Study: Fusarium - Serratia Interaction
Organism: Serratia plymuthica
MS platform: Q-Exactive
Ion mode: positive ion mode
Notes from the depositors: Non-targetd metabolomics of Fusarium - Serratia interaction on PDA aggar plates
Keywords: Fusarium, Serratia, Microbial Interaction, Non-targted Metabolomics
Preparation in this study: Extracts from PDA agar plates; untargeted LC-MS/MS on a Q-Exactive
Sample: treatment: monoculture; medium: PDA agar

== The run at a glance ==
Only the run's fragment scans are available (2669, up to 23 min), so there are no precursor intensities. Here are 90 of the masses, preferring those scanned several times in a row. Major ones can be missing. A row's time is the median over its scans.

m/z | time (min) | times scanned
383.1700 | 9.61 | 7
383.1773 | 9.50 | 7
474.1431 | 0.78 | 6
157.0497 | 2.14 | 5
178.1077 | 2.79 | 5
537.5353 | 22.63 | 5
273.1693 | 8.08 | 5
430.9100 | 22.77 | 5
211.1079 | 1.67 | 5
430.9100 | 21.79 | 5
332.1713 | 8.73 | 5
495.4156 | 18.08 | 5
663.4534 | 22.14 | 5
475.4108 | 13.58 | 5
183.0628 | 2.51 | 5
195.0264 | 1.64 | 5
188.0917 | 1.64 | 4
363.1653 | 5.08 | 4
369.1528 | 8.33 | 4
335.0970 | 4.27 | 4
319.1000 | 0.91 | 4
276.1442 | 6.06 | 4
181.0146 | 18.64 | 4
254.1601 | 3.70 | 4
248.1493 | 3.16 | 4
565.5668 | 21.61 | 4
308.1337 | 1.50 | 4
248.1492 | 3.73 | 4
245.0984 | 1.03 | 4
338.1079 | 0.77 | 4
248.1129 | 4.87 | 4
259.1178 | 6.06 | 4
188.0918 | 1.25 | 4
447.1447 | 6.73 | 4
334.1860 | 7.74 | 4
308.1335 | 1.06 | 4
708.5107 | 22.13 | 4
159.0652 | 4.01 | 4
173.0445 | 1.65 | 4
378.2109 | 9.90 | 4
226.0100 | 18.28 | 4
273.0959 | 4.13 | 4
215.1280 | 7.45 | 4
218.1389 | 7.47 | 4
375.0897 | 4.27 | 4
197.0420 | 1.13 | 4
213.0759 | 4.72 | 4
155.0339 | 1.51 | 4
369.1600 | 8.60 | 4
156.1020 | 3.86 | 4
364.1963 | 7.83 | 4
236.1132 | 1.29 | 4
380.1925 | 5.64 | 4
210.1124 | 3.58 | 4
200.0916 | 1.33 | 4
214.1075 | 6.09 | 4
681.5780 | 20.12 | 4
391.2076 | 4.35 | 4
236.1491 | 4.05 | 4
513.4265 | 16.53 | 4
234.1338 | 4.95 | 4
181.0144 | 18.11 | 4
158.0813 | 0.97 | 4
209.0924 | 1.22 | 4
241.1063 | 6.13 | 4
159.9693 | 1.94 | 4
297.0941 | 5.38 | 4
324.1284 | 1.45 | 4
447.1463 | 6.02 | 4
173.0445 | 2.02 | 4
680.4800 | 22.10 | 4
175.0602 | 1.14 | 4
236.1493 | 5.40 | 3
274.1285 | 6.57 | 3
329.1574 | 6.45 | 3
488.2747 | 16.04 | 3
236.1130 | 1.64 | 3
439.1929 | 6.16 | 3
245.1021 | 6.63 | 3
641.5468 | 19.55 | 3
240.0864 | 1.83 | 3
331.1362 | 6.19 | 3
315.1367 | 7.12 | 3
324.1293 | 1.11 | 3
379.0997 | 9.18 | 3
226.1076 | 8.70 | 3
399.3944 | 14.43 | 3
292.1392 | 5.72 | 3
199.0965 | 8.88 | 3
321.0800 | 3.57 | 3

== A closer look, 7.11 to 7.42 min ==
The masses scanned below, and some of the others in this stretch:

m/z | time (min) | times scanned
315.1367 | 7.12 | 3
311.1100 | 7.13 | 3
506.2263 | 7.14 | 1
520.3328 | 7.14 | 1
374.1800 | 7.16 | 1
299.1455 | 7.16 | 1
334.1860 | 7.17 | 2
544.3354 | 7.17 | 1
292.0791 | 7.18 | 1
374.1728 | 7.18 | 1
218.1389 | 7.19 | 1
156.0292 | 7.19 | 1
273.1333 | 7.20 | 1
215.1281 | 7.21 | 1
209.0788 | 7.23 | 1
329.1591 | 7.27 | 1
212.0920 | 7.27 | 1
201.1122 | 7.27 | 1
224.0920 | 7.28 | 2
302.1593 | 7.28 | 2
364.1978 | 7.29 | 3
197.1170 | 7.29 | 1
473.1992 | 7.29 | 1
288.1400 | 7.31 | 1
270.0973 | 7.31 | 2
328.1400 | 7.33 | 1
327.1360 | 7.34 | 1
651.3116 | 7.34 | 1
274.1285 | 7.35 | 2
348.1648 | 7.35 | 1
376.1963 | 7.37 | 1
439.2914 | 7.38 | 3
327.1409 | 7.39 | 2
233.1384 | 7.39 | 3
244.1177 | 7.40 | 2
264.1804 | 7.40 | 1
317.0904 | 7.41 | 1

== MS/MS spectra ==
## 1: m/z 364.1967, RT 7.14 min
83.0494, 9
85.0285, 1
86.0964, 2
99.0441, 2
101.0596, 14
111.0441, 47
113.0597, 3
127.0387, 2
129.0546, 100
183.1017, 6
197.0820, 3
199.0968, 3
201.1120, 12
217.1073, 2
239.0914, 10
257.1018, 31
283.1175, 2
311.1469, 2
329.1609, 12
Ion C16H30NO8+, likely [M+NH4]+ of C16H26O8; structure open. Confidence 0.97.
Annotated peaks: 329.1609 C16H25O7+; 201.1120 C10H17O4+; 183.1017 C10H15O3+; 129.0546 C6H9O3+; 111.0441 C6H7O2+; 101.0596 C5H9O2+; 83.0494 C5H7O+

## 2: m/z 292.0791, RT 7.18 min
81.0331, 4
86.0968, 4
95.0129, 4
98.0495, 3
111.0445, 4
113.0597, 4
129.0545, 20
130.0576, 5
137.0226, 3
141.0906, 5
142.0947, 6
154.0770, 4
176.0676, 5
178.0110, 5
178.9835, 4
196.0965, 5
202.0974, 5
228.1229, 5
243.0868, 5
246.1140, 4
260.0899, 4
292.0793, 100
Ion C12H15NNaO6+, likely [M+Na]+ of C12H15NO6; structure open. Confidence 0.90. Likely class: Carboxylic acids and derivatives. Another ion of the same compound would help confirm this.
Annotated peaks: 292.0793 C12H15NNaO6+ (precursor); 243.0868 C11H15O6+; 202.0974 C11H15NaO2+•; 196.0965 C10H14NO3+; 178.0110 C6H5NNaO4+; 176.0676 C8H11NNaO2+; 154.0770 C12H10+•; 141.0906 C8H13O2+; 137.0226 C7H5O3+; 129.0545 C6H9O3+; 113.0597 C6H9O2+; 111.0445 C6H7O2+; 95.0129 C5H3O2+; 86.0968 C5H12N+; 81.0331 C5H5O+

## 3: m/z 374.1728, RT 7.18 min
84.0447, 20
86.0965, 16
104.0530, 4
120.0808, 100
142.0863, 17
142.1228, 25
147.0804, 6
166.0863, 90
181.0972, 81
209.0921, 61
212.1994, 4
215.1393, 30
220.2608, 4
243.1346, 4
Ion C19H24N3O5+, likely [M+H]+ of C19H23N3O5; structure open. Confidence 0.73.
Possible structures for C19H23N3O5 [M+H]+ (probability): O=C1CCC(C(=O)N2CCCC2C(=O)NC(Cc2ccccc2)C(=O)O)N1 (in silico), p=0.12; O=C1CCC(C(=O)NC(Cc2ccccc2)C(=O)N2CCCC2C(=O)O)N1, p=0.05; not listed, p=0.83
Annotated peaks: 215.1393 C10H19N2O3+; 209.0921 C10H13N2O3+; 181.0972 C9H13N2O2+; 166.0863 C9H12NO2+; 147.0804 C10H11O+; 142.1228 C8H16NO+; 142.0863 C7H12NO2+; 120.0808 C8H10N+; 86.0965 C5H12N+; 84.0447 C4H6NO+

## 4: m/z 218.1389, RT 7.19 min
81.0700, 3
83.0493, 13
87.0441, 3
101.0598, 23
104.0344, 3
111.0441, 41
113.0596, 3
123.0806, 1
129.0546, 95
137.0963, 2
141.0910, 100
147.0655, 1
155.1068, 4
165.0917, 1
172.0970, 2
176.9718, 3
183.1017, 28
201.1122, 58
Composition C10H20NO4+; not identified further. Confidence 1.00.
Annotated peaks: 201.1122 C10H17O4+; 183.1017 C10H15O3+; 141.0910 C8H13O2+; 129.0546 C6H9O3+; 111.0441 C6H7O2+; 101.0598 C5H9O2+; 83.0493 C5H7O+

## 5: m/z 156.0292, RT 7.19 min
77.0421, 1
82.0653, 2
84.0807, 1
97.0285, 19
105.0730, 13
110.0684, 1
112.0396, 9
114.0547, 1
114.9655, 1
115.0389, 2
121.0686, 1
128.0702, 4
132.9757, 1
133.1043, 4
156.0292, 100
Ion C6H6NO4+, likely [M+H]+ of C6H5NO4; structure open. Confidence 0.89.
Annotated peaks: 156.0292 C6H6NO4+ (precursor); 112.0396 C5H6NO2+; 97.0285 C5H5O2+

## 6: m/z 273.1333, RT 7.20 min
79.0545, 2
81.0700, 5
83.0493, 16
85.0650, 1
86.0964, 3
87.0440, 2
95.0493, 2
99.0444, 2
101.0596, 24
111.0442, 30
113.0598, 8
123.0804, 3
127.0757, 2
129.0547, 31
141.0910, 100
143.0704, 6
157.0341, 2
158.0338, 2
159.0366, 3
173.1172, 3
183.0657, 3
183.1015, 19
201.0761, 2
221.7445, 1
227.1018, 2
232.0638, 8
Composition C13H21O6+; not identified further. Confidence 0.96.
Annotated peaks: 183.1015 C10H15O3+; 143.0704 C7H11O3+; 141.0910 C8H13O2+; 129.0547 C6H9O3+; 113.0598 C6H9O2+; 111.0442 C6H7O2+; 101.0596 C5H9O2+; 83.0493 C5H7O+; 81.0700 C6H9+

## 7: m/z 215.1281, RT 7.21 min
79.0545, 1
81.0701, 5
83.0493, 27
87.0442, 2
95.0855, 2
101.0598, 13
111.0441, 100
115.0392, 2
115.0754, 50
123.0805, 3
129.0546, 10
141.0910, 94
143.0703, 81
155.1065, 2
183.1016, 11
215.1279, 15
Composition C11H19O4+; not identified further. Confidence 1.00.
Annotated peaks: 215.1279 C11H19O4+ (precursor); 183.1016 C10H15O3+; 143.0703 C7H11O3+; 141.0910 C8H13O2+; 129.0546 C6H9O3+; 115.0754 C6H11O2+; 111.0441 C6H7O2+; 101.0598 C5H9O2+; 83.0493 C5H7O+; 81.0701 C6H9+

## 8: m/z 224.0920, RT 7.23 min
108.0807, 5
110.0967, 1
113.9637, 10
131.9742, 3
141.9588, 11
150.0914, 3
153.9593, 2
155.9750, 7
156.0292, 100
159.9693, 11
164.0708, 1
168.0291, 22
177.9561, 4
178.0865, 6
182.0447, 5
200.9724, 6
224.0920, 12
Composition C11H14NO4+; not identified further. A better scan would help confirm this. Confidence 0.97.
Annotated peaks: 224.0920 C11H14NO4+ (precursor); 182.0447 C8H8NO4+; 178.0865 C10H12NO2+; 168.0291 C7H6NO4+; 156.0292 C6H6NO4+; 108.0807 C7H10N+

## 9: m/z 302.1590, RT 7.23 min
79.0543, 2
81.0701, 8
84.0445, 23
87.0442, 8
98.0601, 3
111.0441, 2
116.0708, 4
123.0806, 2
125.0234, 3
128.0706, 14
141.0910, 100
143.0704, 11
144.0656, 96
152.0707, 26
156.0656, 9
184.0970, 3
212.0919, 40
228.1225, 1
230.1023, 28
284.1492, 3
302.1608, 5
The ion is best explained as C14H24NO6+.
Annotated peaks: 302.1608 C14H24NO6+ (precursor); 230.1023 C10H16NO5+; 212.0919 C10H14NO4+; 156.0656 C7H10NO3+; 152.0707 C8H10NO2+; 144.0656 C6H10NO3+; 143.0704 C7H11O3+; 141.0910 C8H13O2+; 128.0706 C6H10NO2+; 116.0708 C5H10NO2+; 87.0442 C4H7O2+; 84.0445 C4H6NO+; 81.0701 C6H9+

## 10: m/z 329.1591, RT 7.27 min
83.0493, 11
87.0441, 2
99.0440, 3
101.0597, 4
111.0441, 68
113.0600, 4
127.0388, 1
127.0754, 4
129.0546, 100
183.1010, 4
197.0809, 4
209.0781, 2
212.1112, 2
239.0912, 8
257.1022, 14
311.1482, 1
Ion formula probably C16H25O7+. Confidence 0.50.
Annotated peaks: 257.1022 C12H17O6+; 239.0912 C12H15O5+; 197.0809 C10H13O4+; 183.1010 C10H15O3+; 129.0546 C6H9O3+; 127.0754 C7H11O2+; 113.0600 C6H9O2+; 111.0441 C6H7O2+; 83.0493 C5H7O+

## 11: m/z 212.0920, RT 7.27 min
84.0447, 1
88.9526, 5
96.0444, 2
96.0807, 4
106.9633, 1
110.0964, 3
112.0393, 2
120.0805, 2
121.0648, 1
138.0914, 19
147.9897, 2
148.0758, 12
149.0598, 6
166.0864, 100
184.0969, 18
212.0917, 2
Composition C10H14NO4+; not identified further. Confidence 1.00. Likely class: Carboxylic acids and derivatives. Possibly formed in the source.
Annotated peaks: 212.0917 C10H14NO4+ (precursor); 184.0969 C9H14NO3+; 166.0864 C9H12NO2+; 149.0598 C9H9O2+; 148.0758 C9H10NO+; 138.0914 C8H12NO+

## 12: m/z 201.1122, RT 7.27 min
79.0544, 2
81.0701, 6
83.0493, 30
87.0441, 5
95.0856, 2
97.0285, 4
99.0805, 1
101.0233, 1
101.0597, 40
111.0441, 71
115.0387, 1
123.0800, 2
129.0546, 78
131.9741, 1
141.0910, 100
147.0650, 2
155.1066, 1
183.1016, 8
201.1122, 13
Composition C10H17O4+; not identified further. Confidence 0.99.
Annotated peaks: 201.1122 C10H17O4+ (precursor); 183.1016 C10H15O3+; 141.0910 C8H13O2+; 129.0546 C6H9O3+; 111.0441 C6H7O2+; 101.0597 C5H9O2+; 97.0285 C5H5O2+; 87.0441 C4H7O2+; 83.0493 C5H7O+; 81.0701 C6H9+

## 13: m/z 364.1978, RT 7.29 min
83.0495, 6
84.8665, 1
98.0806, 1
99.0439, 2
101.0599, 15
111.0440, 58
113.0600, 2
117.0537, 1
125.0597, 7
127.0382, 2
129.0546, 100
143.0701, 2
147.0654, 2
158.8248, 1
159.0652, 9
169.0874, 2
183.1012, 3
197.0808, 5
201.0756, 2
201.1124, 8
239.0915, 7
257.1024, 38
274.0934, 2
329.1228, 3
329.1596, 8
Ion C16H30NO8+, likely [M+NH4]+ of C16H26O8; structure open. Confidence 0.97.
Annotated peaks: 329.1596 C16H25O7+; 201.1124 C10H17O4+; 197.0808 C10H13O4+; 159.0652 C7H11O4+; 129.0546 C6H9O3+; 125.0597 C7H9O2+; 111.0440 C6H7O2+; 101.0599 C5H9O2+; 83.0495 C5H7O+

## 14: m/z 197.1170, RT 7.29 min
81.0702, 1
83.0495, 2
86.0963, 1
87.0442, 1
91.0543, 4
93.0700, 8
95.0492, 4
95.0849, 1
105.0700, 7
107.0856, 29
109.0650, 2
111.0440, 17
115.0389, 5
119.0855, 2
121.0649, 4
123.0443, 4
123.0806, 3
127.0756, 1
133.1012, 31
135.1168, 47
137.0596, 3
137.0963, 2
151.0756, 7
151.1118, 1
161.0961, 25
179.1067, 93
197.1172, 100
C11H16O3, seen as [M+H]+. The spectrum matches Loliolide, CC1(C)CC(O)CC2(C)OC(=O)C=C12 (MSI level 2). Class: Organoheterocyclic compounds / Benzofurans.
Annotated peaks: 197.1172 C11H17O3+ (precursor); 179.1067 C11H15O2+; 161.0961 C11H13O+; 151.1118 C10H15O+; 151.0756 C9H11O2+; 137.0963 C9H13O+; 137.0596 C8H9O2+; 135.1168 C10H15+; 133.1012 C10H13+; 123.0806 C8H11O+; 123.0443 C7H7O2+; 121.0649 C8H9O+; 119.0855 C9H11+; 109.0650 C7H9O+; 107.0856 C8H11+; 105.0700 C8H9+; 95.0849 C7H11+; 95.0492 C6H7O+; 93.0700 C7H9+; 91.0543 C7H7+; 83.0495 C5H7O+; 81.0702 C6H9+

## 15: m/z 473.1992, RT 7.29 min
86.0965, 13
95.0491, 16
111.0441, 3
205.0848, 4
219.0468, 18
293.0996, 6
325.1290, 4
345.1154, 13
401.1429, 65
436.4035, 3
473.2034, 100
By mass alone: 111.0441 C6H7O2+, 95.0491 C6H7O+, 86.0965 C5H12N+.

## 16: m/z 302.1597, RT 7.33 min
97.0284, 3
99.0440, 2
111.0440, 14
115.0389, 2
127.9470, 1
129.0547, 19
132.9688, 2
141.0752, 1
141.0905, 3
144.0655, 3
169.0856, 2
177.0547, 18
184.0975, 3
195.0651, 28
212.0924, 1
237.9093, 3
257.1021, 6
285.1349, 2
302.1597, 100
Composition C14H24NO6+; not identified further. Another ion of the same compound would help confirm this.

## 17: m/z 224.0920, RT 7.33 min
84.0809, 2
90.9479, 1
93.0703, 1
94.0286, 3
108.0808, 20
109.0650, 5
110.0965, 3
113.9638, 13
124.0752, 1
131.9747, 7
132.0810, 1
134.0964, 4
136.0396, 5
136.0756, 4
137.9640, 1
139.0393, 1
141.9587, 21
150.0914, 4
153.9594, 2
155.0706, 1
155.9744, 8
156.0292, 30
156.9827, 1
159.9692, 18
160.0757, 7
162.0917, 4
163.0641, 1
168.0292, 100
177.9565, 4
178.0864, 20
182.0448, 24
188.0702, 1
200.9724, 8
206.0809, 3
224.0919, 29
Composition C11H14NO4+; not identified further. Confidence 0.99.
Annotated peaks: 224.0919 C11H14NO4+ (precursor); 182.0448 C8H8NO4+; 178.0864 C10H12NO2+; 168.0292 C7H6NO4+; 160.0757 C10H10NO+; 156.0292 C6H6NO4+; 150.0914 C9H12NO+; 136.0396 C7H6NO2+; 109.0650 C7H9O+; 108.0808 C7H10N+

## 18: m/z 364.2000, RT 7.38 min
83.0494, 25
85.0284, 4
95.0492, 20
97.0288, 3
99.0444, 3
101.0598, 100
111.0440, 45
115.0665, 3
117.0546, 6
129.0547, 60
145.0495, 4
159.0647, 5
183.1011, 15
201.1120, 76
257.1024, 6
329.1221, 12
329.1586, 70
By mass alone: 129.0547 C6H9O3+, 117.0546 C5H9O3+, 111.0440 C6H7O2+, 101.0598 C5H9O2+, 95.0492 C6H7O+, 83.0494 C5H7O+.

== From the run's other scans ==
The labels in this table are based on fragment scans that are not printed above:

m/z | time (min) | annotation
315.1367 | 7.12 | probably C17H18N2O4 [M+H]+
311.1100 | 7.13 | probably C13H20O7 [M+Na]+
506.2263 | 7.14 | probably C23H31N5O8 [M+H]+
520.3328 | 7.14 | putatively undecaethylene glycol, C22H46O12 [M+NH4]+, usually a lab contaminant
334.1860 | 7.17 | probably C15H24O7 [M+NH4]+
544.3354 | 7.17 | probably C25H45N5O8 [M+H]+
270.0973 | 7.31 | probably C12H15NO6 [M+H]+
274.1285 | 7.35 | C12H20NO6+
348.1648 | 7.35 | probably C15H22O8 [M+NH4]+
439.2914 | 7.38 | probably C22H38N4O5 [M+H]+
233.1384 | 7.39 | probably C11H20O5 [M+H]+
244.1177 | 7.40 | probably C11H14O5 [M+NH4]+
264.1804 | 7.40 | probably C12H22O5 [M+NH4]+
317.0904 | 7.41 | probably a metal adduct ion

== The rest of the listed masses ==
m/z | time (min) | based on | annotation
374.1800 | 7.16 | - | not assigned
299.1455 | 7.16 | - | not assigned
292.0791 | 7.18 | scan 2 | probably C12H15NO6 [M+Na]+
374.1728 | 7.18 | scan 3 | probably C19H23N3O5 [M+H]+
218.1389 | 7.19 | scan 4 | C10H20NO4+
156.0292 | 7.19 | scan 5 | probably C6H5NO4 [M+H]+
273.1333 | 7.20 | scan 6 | C13H21O6+
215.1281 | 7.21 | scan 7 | C11H19O4+
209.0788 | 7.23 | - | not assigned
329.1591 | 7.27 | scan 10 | tentatively C16H25O7+
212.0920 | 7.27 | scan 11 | C10H14NO4+
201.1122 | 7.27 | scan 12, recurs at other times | C10H17O4+ (perhaps background, or a peak's tail)
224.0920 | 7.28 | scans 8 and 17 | probably C11H14NO4+
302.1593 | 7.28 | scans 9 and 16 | C14H24NO6+
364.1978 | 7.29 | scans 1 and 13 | probably C16H26O8 [M+NH4]+
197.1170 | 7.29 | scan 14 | putatively Loliolide, C11H16O3 [M+H]+
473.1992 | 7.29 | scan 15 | not assigned
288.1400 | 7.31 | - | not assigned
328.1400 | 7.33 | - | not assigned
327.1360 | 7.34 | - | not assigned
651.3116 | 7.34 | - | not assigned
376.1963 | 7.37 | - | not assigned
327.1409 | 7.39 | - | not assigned